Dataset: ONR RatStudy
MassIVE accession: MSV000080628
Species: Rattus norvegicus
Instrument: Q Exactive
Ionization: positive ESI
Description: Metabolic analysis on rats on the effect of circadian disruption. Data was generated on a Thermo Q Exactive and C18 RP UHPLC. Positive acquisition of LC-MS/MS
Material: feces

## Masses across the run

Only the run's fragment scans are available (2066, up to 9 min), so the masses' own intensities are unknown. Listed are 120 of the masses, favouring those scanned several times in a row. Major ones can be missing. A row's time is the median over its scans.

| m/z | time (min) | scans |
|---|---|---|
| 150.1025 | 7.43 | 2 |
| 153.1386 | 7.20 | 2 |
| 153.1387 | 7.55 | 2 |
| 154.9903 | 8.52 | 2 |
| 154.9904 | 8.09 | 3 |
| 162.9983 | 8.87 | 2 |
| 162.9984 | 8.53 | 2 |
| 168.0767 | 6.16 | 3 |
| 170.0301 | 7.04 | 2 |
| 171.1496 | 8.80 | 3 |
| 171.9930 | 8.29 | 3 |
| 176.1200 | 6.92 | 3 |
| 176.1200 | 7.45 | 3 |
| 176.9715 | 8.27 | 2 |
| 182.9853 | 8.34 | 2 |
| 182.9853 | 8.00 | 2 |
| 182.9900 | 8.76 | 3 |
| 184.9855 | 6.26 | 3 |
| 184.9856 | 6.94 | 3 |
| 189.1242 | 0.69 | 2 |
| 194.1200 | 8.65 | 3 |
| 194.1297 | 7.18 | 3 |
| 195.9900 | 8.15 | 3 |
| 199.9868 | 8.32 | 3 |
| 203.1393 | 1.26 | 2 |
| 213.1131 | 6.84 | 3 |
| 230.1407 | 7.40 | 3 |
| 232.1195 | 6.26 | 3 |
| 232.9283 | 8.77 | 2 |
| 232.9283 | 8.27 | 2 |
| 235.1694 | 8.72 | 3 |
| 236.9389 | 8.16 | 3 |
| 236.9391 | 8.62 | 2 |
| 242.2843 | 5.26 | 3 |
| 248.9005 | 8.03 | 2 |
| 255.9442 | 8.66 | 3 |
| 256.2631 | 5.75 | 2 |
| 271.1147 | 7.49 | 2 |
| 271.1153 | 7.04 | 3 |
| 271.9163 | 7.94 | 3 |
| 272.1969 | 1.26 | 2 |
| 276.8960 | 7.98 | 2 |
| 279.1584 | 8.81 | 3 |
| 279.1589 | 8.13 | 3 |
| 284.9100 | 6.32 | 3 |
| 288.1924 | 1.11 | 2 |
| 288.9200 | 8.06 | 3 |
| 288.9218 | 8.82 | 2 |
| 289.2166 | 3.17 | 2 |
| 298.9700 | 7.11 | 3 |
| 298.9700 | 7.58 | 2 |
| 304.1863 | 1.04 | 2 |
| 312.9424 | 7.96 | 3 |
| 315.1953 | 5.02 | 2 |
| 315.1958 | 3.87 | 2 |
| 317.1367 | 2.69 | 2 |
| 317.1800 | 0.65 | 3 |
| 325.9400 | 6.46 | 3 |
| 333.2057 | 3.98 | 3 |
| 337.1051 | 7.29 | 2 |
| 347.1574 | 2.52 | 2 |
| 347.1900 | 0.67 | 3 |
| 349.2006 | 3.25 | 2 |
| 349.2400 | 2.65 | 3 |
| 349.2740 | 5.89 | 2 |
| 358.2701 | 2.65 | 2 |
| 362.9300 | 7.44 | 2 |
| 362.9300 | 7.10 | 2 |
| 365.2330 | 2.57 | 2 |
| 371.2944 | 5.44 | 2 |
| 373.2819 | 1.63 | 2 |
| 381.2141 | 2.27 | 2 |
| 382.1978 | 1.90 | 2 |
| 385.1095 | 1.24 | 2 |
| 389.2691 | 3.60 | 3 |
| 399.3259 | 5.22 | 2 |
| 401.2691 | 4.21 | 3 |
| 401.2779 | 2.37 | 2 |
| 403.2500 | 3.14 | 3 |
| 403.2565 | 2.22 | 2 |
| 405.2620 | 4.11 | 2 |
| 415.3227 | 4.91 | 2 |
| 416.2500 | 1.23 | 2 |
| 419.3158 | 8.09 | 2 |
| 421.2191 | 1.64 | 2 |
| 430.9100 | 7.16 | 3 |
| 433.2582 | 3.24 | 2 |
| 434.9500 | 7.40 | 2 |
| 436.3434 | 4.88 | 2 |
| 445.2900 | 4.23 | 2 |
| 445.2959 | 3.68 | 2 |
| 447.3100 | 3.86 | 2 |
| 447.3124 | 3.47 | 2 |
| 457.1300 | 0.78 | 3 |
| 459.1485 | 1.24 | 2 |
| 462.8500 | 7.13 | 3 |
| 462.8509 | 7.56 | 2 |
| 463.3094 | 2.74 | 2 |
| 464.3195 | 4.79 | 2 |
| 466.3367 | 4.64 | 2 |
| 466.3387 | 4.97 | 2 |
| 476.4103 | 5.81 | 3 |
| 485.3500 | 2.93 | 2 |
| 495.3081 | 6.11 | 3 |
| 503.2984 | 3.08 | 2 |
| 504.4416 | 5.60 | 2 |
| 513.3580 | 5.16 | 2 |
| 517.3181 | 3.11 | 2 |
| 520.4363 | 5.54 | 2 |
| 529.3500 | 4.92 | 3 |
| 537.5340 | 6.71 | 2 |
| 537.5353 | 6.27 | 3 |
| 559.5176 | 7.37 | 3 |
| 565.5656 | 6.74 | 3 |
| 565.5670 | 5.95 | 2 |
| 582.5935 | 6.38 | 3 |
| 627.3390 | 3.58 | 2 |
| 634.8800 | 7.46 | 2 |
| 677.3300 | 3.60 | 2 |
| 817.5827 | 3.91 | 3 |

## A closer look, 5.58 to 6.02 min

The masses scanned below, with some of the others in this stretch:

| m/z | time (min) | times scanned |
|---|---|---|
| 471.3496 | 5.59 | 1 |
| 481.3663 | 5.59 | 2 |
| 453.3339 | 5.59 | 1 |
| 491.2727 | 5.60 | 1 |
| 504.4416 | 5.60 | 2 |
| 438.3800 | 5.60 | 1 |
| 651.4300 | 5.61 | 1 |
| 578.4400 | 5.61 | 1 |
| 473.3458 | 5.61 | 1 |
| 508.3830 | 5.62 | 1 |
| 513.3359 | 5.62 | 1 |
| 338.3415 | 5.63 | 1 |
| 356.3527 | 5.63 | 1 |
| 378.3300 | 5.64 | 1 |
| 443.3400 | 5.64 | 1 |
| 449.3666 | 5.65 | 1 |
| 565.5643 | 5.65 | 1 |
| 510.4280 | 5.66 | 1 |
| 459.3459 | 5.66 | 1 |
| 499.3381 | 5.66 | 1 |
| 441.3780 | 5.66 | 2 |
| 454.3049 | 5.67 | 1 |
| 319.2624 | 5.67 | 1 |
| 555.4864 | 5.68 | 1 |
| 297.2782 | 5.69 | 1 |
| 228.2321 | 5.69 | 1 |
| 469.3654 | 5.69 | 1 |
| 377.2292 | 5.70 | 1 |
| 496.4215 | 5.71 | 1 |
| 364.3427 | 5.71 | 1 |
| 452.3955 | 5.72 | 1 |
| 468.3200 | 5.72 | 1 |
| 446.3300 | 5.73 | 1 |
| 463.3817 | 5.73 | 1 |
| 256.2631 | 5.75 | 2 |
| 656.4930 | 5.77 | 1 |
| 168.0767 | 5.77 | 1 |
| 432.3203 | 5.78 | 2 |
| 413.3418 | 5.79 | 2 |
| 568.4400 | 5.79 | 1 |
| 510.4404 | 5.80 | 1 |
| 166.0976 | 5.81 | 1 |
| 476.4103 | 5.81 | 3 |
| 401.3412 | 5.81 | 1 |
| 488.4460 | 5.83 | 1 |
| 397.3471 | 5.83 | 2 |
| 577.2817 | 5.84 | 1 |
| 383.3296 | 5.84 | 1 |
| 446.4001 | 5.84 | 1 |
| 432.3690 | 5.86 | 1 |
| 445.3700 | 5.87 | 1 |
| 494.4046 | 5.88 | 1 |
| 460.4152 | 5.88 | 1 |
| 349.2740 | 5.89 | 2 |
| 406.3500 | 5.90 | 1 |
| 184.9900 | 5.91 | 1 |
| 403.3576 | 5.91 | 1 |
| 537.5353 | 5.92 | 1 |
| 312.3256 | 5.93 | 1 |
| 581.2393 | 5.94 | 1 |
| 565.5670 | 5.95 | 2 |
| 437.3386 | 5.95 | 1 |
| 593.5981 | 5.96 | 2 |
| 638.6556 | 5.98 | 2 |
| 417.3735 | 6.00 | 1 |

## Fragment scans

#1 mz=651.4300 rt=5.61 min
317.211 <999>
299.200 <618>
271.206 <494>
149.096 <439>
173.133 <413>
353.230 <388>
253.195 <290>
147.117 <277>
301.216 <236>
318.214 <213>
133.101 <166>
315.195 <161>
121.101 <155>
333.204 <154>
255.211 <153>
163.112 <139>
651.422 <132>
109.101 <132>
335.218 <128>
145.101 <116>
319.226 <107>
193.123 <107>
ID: Tentative composition C40H59O7+. This ion alone may not settle the call. Confidence 0.65.
Peak formulas, by exact mass:
- 651.422: precursor
- 353.230: C20H33O5+
- 319.226: C20H31O3+
- 317.211: C20H29O3+
- 315.195: C20H27O3+
- 301.216: C20H29O2+
- 299.200: C20H27O2+
- 271.206: C19H27O+
- 255.211: C19H27+
- 253.195: C19H25+
- 193.123: C12H17O2+
- 173.133: C13H17+
- 163.112: C11H15O+
- 149.096: C10H13O+
- 147.117: C11H15+
- 145.101: C11H13+
- 133.101: C10H13+
- 121.101: C9H13+
- 109.101: C8H13+

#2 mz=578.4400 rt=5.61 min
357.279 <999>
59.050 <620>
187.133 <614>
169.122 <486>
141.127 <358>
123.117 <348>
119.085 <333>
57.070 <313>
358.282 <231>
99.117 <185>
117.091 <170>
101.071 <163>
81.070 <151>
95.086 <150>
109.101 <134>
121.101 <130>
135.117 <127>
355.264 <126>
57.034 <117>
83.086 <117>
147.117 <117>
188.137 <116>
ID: By mass alone: 147.117 C11H15+, 135.117 C10H15+, 123.117 C9H15+, 121.101 C9H13+, 119.085 C9H11+, 109.101 C8H13+, 101.071 C4H9N2O+, 99.117 C7H15+, 95.086 C7H11+, 83.086 C6H11+, 81.070 C6H9+, 59.050 C3H7O+, 57.070 C4H9+, 57.034 C3H5O+.

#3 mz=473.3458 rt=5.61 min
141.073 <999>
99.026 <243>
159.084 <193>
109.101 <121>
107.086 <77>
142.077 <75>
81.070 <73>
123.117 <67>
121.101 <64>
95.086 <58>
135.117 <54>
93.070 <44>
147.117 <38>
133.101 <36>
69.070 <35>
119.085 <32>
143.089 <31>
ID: By mass alone: 135.117 C10H15+, 123.117 C9H15+, 121.101 C9H13+, 109.101 C8H13+, 107.086 C8H11+, 95.086 C7H11+, 81.070 C6H9+.

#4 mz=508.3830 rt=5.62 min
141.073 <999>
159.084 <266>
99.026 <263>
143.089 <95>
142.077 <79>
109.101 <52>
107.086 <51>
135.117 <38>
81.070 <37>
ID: By mass alone: 109.101 C8H13+, 107.086 C8H11+. Formula candidates: C30H54NO3S+ 0.16.

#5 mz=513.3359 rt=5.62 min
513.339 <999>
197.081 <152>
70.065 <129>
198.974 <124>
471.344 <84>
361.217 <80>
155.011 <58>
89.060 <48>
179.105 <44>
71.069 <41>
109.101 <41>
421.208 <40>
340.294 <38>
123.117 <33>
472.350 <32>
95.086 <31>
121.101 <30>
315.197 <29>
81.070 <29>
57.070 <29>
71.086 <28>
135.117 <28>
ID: By mass alone: 135.117 C10H15+, 123.117 C9H15+, 121.101 C9H13+, 109.101 C8H13+, 95.086 C7H11+, 89.060 C4H9O2+, 81.070 C6H9+, 71.086 C5H11+, 70.065 C4H8N+, 57.070 C4H9+. Possible markers: 89.060 (polyethylene glycol unit), 70.065 (proline immonium).

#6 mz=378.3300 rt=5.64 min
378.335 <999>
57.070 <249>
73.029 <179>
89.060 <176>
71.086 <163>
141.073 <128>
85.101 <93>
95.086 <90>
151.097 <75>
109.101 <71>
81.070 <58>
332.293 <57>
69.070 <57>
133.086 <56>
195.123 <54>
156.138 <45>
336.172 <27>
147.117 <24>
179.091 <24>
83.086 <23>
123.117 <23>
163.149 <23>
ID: By mass alone: 163.149 C12H19+, 147.117 C11H15+, 133.086 C6H13O3+, 123.117 C9H15+, 109.101 C8H13+, 95.086 C7H11+, 89.060 C4H9O2+, 85.101 C6H13+, 83.086 C6H11+, 81.070 C6H9+, 73.029 C3H5O2+, 71.086 C5H11+, 69.070 C5H9+, 57.070 C4H9+. Possible markers: 133.086 (polyethylene glycol unit), 89.060 (polyethylene glycol unit).

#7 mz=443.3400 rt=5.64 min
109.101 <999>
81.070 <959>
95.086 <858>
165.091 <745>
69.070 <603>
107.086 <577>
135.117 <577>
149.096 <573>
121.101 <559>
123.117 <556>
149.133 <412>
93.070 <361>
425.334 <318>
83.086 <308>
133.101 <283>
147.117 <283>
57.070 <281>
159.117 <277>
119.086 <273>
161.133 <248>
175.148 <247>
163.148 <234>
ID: By mass alone: 163.148 C12H19+, 161.133 C12H17+, 159.117 C12H15+, 149.133 C11H17+, 147.117 C11H15+, 135.117 C10H15+, 133.101 C10H13+, 123.117 C9H15+, 121.101 C9H13+, 119.086 C9H11+, 109.101 C8H13+, 107.086 C8H11+, 95.086 C7H11+, 93.070 C7H9+, 83.086 C6H11+, 81.070 C6H9+, 69.070 C5H9+, 57.070 C4H9+.

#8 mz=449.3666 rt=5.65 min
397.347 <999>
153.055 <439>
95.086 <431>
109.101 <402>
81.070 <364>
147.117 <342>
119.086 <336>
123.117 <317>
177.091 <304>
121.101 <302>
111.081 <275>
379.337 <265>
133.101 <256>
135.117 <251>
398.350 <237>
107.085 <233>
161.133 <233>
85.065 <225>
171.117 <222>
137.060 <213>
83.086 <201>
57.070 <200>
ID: By mass alone: 171.117 C13H15+, 161.133 C12H17+, 147.117 C11H15+, 135.117 C10H15+, 133.101 C10H13+, 123.117 C9H15+, 121.101 C9H13+, 119.086 C9H11+, 109.101 C8H13+, 107.085 C8H11+, 95.086 C7H11+, 85.065 C5H9O+, 83.086 C6H11+, 81.070 C6H9+, 57.070 C4H9+.

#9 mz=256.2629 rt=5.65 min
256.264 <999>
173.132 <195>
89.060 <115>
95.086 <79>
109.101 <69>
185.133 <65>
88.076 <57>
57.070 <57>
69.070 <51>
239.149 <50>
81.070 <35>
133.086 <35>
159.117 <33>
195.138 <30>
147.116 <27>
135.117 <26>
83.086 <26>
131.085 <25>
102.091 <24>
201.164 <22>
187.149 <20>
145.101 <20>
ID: Ion formula C16H34NO+; adduct and structure open.

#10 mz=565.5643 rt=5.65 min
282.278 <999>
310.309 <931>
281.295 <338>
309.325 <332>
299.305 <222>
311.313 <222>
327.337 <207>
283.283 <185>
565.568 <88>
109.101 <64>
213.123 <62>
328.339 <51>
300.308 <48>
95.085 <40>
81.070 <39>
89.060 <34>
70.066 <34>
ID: Likely N-[2-(hexadecanoylamino)ethyl]octadecanamide, CCCCCCCCCCCCCCCCCC(=O)NCCNC(=O)CCCCCCCCCCCCCCC or a close isomer (C36H72N2O2, [M+H]+). Confidence 0.73. Class: Fatty Acyls.
Peak formulas, by exact mass:
- 565.568: precursor
- 327.337: C20H43N2O+
- 310.309: C20H40NO+
- 309.325: C20H41N2+
- 299.305: C18H39N2O+
- 282.278: C18H36NO+
- 281.295: C18H37N2+
- 109.101: C8H13+

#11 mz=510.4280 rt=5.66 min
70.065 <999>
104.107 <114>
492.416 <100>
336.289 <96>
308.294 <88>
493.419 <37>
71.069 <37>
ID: Likely formula C29H55N3O4 ([M+H]+, ion C29H56N3O4+). Confidence 0.91.
Peak formulas, by exact mass:
- 492.416: C29H54N3O3+ (loss of H2O)
- 336.289: C21H38NO2+
- 308.294: C20H38NO+
- 104.107: C5H14NO+
- 70.065: C4H8N+

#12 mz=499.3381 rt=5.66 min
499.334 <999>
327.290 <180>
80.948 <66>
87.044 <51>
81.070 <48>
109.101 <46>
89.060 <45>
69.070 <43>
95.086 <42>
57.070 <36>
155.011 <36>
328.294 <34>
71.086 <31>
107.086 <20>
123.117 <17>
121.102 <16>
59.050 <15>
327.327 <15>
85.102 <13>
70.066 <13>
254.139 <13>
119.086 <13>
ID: By mass alone: 123.117 C9H15+, 121.102 C9H13+, 119.086 C9H11+, 109.101 C8H13+, 107.086 C8H11+, 95.086 C7H11+, 89.060 C4H9O2+, 87.044 C4H7O2+, 85.102 C6H13+, 81.070 C6H9+, 71.086 C5H11+, 70.066 C4H8N+, 69.070 C5H9+, 59.050 C3H7O+, 57.070 C4H9+. Possible markers: 89.060 (polyethylene glycol unit).

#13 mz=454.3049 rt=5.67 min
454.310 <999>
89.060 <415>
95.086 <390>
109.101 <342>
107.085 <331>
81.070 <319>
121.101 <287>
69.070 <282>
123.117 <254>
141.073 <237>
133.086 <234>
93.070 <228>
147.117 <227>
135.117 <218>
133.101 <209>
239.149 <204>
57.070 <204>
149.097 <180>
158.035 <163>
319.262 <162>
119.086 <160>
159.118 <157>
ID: By mass alone: 159.118 C12H15+, 149.097 C10H13O+, 147.117 C11H15+, 135.117 C10H15+, 133.101 C10H13+, 123.117 C9H15+, 121.101 C9H13+, 119.086 C9H11+, 109.101 C8H13+, 107.085 C8H11+, 95.086 C7H11+, 93.070 C7H9+, 89.060 C4H9O2+, 81.070 C6H9+, 69.070 C5H9+, 57.070 C4H9+. Possible markers: 89.060 (polyethylene glycol unit).

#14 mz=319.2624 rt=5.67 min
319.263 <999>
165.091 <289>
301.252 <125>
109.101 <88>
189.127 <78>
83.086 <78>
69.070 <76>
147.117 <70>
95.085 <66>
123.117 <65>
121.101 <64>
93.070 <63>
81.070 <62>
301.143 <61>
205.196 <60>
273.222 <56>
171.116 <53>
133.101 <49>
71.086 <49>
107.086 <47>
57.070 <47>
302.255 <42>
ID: Ion formula C21H35O2+; adduct and structure open. Confidence 0.95.
Peak formulas, by exact mass:
- 319.263: precursor
- 301.252: C21H33O+ (loss of H2O)
- 273.222: C19H29O+ (loss of C2H6O)
- 205.196: C15H25+
- 189.127: C13H17O+
- 171.116: C13H15+
- 165.091: C10H13O2+
- 147.117: C11H15+
- 133.101: C10H13+
- 123.117: C9H15+
- 121.101: C9H13+
- 109.101: C8H13+
- 107.086: C8H11+
- 95.085: C7H11+
- 93.070: C7H9+
- 83.086: C6H11+
- 81.070: C6H9+
- 71.086: C5H11+
- 69.070: C5H9+
- 57.070: C4H9+

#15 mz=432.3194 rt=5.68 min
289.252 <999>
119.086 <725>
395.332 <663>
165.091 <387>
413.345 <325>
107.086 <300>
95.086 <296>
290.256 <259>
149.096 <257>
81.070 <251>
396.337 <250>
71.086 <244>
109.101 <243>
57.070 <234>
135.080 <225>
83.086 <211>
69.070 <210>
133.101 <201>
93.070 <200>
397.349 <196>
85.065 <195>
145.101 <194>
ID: Tentative composition C27H43O4+. What was isolated is the M+1 isotope of that ion. Confidence 0.73.

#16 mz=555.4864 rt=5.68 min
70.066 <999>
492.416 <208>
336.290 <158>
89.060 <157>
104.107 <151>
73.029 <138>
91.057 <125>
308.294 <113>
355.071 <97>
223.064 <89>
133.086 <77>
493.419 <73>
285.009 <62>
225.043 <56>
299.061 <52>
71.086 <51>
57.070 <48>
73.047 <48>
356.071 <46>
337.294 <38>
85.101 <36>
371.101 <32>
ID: By mass alone: 104.107 C5H14NO+, 89.060 C4H9O2+, 73.029 C3H5O2+, 71.086 C5H11+, 70.066 C4H8N+. Possible markers: 104.107 (choline), 89.060 (polyethylene glycol unit), 70.066 (proline immonium).

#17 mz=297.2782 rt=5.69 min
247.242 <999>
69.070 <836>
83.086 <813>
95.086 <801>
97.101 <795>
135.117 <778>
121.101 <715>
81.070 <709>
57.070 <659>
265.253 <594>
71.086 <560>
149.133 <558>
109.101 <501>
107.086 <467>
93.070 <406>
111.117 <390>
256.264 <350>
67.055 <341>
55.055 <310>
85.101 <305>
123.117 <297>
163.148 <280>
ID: A weak lead: FA 18:1 methyl ester, C19H36O2, [M+H]+. Confidence 0.64.
Peak formulas, by exact mass:
- 265.253: C18H33O+ (loss of CH4O)
- 247.242: C18H31+
- 163.148: C12H19+
- 149.133: C11H17+
- 135.117: C10H15+
- 123.117: C9H15+
- 121.101: C9H13+
- 111.117: C8H15+
- 109.101: C8H13+
- 107.086: C8H11+
- 97.101: C7H13+
- 95.086: C7H11+
- 93.070: C7H9+
- 85.101: C6H13+
- 83.086: C6H11+
- 81.070: C6H9+
- 71.086: C5H11+
- 69.070: C5H9+
- 67.055: C5H7+
- 57.070: C4H9+
- 55.055: C4H7+

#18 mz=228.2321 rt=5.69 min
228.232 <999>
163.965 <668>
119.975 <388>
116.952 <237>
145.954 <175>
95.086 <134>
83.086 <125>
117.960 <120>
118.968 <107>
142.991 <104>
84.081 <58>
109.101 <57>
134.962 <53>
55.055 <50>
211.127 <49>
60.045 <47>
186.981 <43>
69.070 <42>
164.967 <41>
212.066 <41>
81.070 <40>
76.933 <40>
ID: Likely inorganic or metal-containing ion. Confidence 0.80.

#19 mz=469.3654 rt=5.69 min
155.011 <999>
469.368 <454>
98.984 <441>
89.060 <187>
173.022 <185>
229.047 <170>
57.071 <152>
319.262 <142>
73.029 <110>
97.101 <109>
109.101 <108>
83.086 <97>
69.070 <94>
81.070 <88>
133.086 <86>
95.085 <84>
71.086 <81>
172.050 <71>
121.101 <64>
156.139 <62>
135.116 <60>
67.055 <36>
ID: By mass alone: 156.139 C9H18NO+, 135.116 C10H15+, 121.101 C9H13+, 109.101 C8H13+, 97.101 C7H13+, 95.085 C7H11+, 89.060 C4H9O2+, 83.086 C6H11+, 81.070 C6H9+, 73.029 C3H5O2+, 71.086 C5H11+, 69.070 C5H9+, 57.071 C4H9+. Possible markers: 89.060 (polyethylene glycol unit). Formula candidates: C29H50NaO3+ 0.08.

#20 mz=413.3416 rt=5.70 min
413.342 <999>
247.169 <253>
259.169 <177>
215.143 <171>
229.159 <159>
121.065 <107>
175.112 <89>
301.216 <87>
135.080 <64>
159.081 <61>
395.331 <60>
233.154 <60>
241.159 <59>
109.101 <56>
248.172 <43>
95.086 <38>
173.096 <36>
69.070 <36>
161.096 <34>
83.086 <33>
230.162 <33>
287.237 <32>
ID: Ion formula C28H45O2+; adduct and structure open. Confidence 0.97.
Peak formulas, by exact mass:
- 413.342: precursor
- 395.331: C28H43O+ (loss of H2O)
- 301.216: C20H29O2+
- 287.237: C20H31O+
- 259.169: C17H23O2+
- 247.169: C16H23O2+
- 241.159: C17H21O+
- 233.154: C15H21O2+
- 229.159: C16H21O+
- 215.143: C15H19O+
- 175.112: C12H15O+
- 173.096: C12H13O+
- 161.096: C11H13O+
- 159.081: C11H11O+
- 135.080: C9H11O+
- 121.065: C8H9O+
- 109.101: C8H13+
- 95.086: C7H11+
- 83.086: C6H11+
- 69.070: C5H9+

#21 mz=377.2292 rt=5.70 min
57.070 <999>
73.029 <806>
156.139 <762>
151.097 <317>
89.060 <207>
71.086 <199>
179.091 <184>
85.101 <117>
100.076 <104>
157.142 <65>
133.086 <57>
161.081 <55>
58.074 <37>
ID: By mass alone: 89.060 C4H9O2+, 85.101 C6H13+, 73.029 C3H5O2+, 71.086 C5H11+, 57.070 C4H9+. Possible markers: 89.060 (polyethylene glycol unit). Formula candidates: C17H33N2O7+ 0.28.

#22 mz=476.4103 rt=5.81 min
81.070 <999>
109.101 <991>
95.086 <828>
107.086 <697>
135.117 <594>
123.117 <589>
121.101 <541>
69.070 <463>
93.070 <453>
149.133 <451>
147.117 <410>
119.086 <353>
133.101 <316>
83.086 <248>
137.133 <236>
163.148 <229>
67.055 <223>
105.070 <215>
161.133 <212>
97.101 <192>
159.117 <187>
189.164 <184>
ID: Likely formula C30H50O3 ([M+NH4]+, ion C30H54NO3+). Confidence 0.95. Class: Prenol lipids.
Peak formulas, by exact mass:
- 189.164: C14H21+
- 163.148: C12H19+
- 161.133: C12H17+
- 159.117: C12H15+
- 149.133: C11H17+
- 147.117: C11H15+
- 137.133: C10H17+
- 135.117: C10H15+
- 133.101: C10H13+
- 123.117: C9H15+
- 121.101: C9H13+
- 119.086: C9H11+
- 109.101: C8H13+
- 107.086: C8H11+
- 105.070: C8H9+
- 97.101: C7H13+
- 95.086: C7H11+
- 93.070: C7H9+
- 83.086: C6H11+
- 81.070: C6H9+
- 69.070: C5H9+
- 67.055: C5H7+

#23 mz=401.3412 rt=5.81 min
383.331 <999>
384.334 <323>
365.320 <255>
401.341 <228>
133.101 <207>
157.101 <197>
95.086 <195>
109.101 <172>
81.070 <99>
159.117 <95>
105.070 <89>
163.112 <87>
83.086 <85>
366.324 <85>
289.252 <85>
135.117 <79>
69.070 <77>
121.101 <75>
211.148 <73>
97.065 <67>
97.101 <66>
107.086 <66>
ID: [M+H]+ of C27H44O2; a weak lead is 7-Oxocholesterol, CC(C)CCCC(C)C1CCC2C3C(=O)C=C4CC(O)CCC4(C)C3CCC12C or something close to it. Confidence 0.52. Class: Steroids and steroid derivatives.
Structure candidates for C27H44O2 [M+H]+, most likely first:
- 7-Oxocholesterol, CC(C)CCCC(C)C1CCC2C3C(=O)C=C4CC(O)CCC4(C)C3CCC12C, p=28%
- alfacalcidol, C=C1C(=CC=C2CCCC3(C)C2CCC3C(C)CCCC(C)C)CC(O)CC1O, p=12%
- cholesta-5,7-dien-3beta,25-diol, CC(CCCC(C)(C)O)C1CCC2C3=CC=C4CC(O)CCC4(C)C3CCC21C, p=6%
- C=C1CCC(O)CC1=CC=C1CC(O)CC2(C)C1CCC2C(C)CCCC(C)C, p=4%
- cholesta-5,7-dien-3beta,4beta-diol, CC(C)CCCC(C)C1CCC2C3=CC=C4C(O)C(O)CCC4(C)C3CCC21C, p=4%
- something else, p=46%
Peak formulas, by exact mass:
- 401.341: precursor
- 383.331: C27H43O+ (loss of H2O)
- 365.320: C27H41+ (loss of 2 H2O)
- 289.252: C20H33O+
- 211.148: C16H19+
- 163.112: C11H15O+
- 159.117: C12H15+
- 157.101: C12H13+
- 135.117: C10H15+
- 133.101: C10H13+
- 121.101: C9H13+
- 109.101: C8H13+
- 107.086: C8H11+
- 105.070: C8H9+
- 97.101: C7H13+
- 97.065: C6H9O+
- 95.086: C7H11+
- 83.086: C6H11+
- 81.070: C6H9+
- 69.070: C5H9+

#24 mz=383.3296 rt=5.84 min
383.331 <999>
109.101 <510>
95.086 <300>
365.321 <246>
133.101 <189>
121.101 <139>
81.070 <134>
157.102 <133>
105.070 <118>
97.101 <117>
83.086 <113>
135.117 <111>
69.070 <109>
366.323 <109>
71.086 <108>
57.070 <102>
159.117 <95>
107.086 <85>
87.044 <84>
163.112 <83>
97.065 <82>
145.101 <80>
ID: Appears at about the same time as scan 23, and together they fit one molecule, C27H44O2, as [M+H]+ there and [M+H-H2O]+ here. So this ion is probably C27H43O+.
Peak formulas, by exact mass:
- 383.331: precursor
- 365.321: C27H41+ (loss of H2O)
- 163.112: C11H15O+
- 159.117: C12H15+
- 157.102: C12H13+
- 145.101: C11H13+
- 135.117: C10H15+
- 133.101: C10H13+
- 121.101: C9H13+
- 109.101: C8H13+
- 107.086: C8H11+
- 105.070: C8H9+
- 97.101: C7H13+
- 97.065: C6H9O+
- 95.086: C7H11+
- 83.086: C6H11+
- 81.070: C6H9+
- 71.086: C5H11+
- 69.070: C5H9+
- 57.070: C4H9+

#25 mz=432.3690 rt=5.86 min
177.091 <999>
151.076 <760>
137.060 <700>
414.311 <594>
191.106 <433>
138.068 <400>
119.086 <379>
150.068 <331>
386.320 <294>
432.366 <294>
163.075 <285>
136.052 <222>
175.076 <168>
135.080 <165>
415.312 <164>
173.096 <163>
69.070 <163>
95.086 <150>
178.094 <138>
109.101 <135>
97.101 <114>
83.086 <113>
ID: Tentative composition C24H50NO5+. This ion alone may not settle the call. Confidence 0.59.
Peak formulas, by exact mass:
- 432.366: precursor
- 191.106: C12H15O2+
- 177.091: C11H13O2+
- 173.096: C12H13O+
- 163.075: C10H11O2+
- 151.076: C9H11O2+
- 150.068: C9H10O2+•
- 138.068: C8H10O2+•
- 137.060: C8H9O2+
- 136.052: C8H8O2+•
- 135.080: C9H11O+
- 119.086: C9H11+
- 109.101: C8H13+
- 97.101: C7H13+
- 95.086: C7H11+
- 83.086: C6H11+
- 69.070: C5H9+

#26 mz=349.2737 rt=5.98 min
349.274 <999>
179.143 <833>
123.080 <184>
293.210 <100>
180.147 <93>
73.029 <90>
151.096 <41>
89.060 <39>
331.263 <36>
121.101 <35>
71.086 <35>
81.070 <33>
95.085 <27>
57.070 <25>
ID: Ion formula C22H37O3+; adduct and structure open. Confidence 0.99.
Peak formulas, by exact mass:
- 349.274: precursor
- 331.263: C22H35O2+ (loss of H2O)
- 293.210: C18H29O3+ (loss of C4H8)
- 179.143: C12H19O+
- 123.080: C8H11O+
- 121.101: C9H13+
- 73.029: C3H5O2+
- 71.086: C5H11+

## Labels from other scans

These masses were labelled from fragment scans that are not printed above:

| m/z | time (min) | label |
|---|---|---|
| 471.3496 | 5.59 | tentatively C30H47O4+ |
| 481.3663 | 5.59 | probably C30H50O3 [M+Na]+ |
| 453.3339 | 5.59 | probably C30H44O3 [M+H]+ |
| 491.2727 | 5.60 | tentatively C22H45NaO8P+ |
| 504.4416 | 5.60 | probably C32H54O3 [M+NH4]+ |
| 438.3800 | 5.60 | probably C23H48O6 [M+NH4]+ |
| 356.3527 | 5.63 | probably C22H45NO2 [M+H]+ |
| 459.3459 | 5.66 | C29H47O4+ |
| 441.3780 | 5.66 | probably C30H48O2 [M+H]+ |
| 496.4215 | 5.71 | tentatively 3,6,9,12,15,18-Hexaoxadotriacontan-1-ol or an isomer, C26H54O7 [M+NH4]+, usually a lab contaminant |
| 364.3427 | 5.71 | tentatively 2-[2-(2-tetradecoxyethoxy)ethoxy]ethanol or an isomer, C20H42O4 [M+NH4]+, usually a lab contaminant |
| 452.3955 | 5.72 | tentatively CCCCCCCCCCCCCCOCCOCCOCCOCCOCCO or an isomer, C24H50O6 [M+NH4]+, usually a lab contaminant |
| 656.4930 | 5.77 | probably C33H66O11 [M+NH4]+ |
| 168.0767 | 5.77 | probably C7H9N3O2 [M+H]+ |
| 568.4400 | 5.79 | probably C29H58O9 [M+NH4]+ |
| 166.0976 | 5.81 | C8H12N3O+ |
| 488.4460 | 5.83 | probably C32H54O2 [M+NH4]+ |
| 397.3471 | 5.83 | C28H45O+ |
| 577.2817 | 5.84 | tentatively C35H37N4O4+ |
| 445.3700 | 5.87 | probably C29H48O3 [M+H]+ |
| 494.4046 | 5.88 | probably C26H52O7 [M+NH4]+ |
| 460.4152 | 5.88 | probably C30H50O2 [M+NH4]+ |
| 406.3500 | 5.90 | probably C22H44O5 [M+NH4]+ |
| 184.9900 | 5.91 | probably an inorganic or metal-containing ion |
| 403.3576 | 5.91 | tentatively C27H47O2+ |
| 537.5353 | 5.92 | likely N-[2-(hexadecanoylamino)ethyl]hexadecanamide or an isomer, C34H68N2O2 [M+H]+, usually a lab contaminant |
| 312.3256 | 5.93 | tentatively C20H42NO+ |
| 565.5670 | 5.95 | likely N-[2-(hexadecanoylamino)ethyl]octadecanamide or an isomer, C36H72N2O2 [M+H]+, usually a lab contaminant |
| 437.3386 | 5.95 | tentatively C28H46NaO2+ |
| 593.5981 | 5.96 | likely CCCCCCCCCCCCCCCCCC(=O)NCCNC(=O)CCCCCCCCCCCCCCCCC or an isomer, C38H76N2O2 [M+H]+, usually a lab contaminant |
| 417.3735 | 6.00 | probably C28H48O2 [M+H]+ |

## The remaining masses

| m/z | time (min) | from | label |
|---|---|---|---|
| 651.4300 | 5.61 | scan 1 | tentatively C40H59O7+ |
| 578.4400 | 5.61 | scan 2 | no label |
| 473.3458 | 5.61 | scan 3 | no label |
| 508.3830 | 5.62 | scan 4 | no label |
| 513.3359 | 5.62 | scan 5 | no label |
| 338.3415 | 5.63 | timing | probably [M+H-H2O]+ of the molecule that gives 356.3527 (C22H45NO2) |
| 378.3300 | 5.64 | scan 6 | no label |
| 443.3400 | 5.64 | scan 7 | no label |
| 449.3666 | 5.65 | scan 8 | no label |
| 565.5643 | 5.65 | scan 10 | likely N-[2-(hexadecanoylamino)ethyl]octadecanamide or an isomer, C36H72N2O2 [M+H]+, usually a lab contaminant |
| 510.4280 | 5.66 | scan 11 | probably C29H55N3O4 [M+H]+ |
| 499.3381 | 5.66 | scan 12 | no label |
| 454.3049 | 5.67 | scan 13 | no label |
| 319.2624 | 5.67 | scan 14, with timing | C21H35O2+, though it may just be [M+Na]+ of the molecule that gives 297.2782 (tentatively FA 18:1 methyl ester) |
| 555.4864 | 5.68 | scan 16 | no label |
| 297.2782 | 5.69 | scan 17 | tentatively FA 18:1 methyl ester, C19H36O2 [M+H]+ |
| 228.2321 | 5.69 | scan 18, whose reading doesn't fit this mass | no label |
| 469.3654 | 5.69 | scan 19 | no label |
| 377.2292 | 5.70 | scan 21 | no label |
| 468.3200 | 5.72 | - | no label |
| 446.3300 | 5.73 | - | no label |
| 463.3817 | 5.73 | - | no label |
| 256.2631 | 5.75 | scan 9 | probably C16H34NO+ |
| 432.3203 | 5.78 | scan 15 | perhaps an isotope peak of C27H43O4+ |
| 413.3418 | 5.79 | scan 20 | C28H45O2+ |
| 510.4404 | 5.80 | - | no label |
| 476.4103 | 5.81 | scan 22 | probably C30H50O3 [M+NH4]+ |
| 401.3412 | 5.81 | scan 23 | tentatively 7-Oxocholesterol or an isomer, C27H44O2 [M+H]+ |
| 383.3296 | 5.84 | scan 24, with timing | probably [M+H-H2O]+ of the molecule that gives 401.3412 (tentatively 7-Oxocholesterol or an isomer) |
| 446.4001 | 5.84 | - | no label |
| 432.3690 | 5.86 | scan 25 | tentatively C24H50NO5+ |
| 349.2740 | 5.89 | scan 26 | C22H37O3+ |
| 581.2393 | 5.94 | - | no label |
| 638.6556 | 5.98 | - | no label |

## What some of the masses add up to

- At 5.63 min, 2 masses probably come from one molecule, C22H45NO2: 356.3527 [M+H]+ and 338.3415 [M+H-H2O]+.
- At 5.81 min, 2 masses probably come from one molecule, tentatively 7-Oxocholesterol or an isomer (C27H44O2): 401.3412 [M+H]+ and 383.3296 [M+H-H2O]+.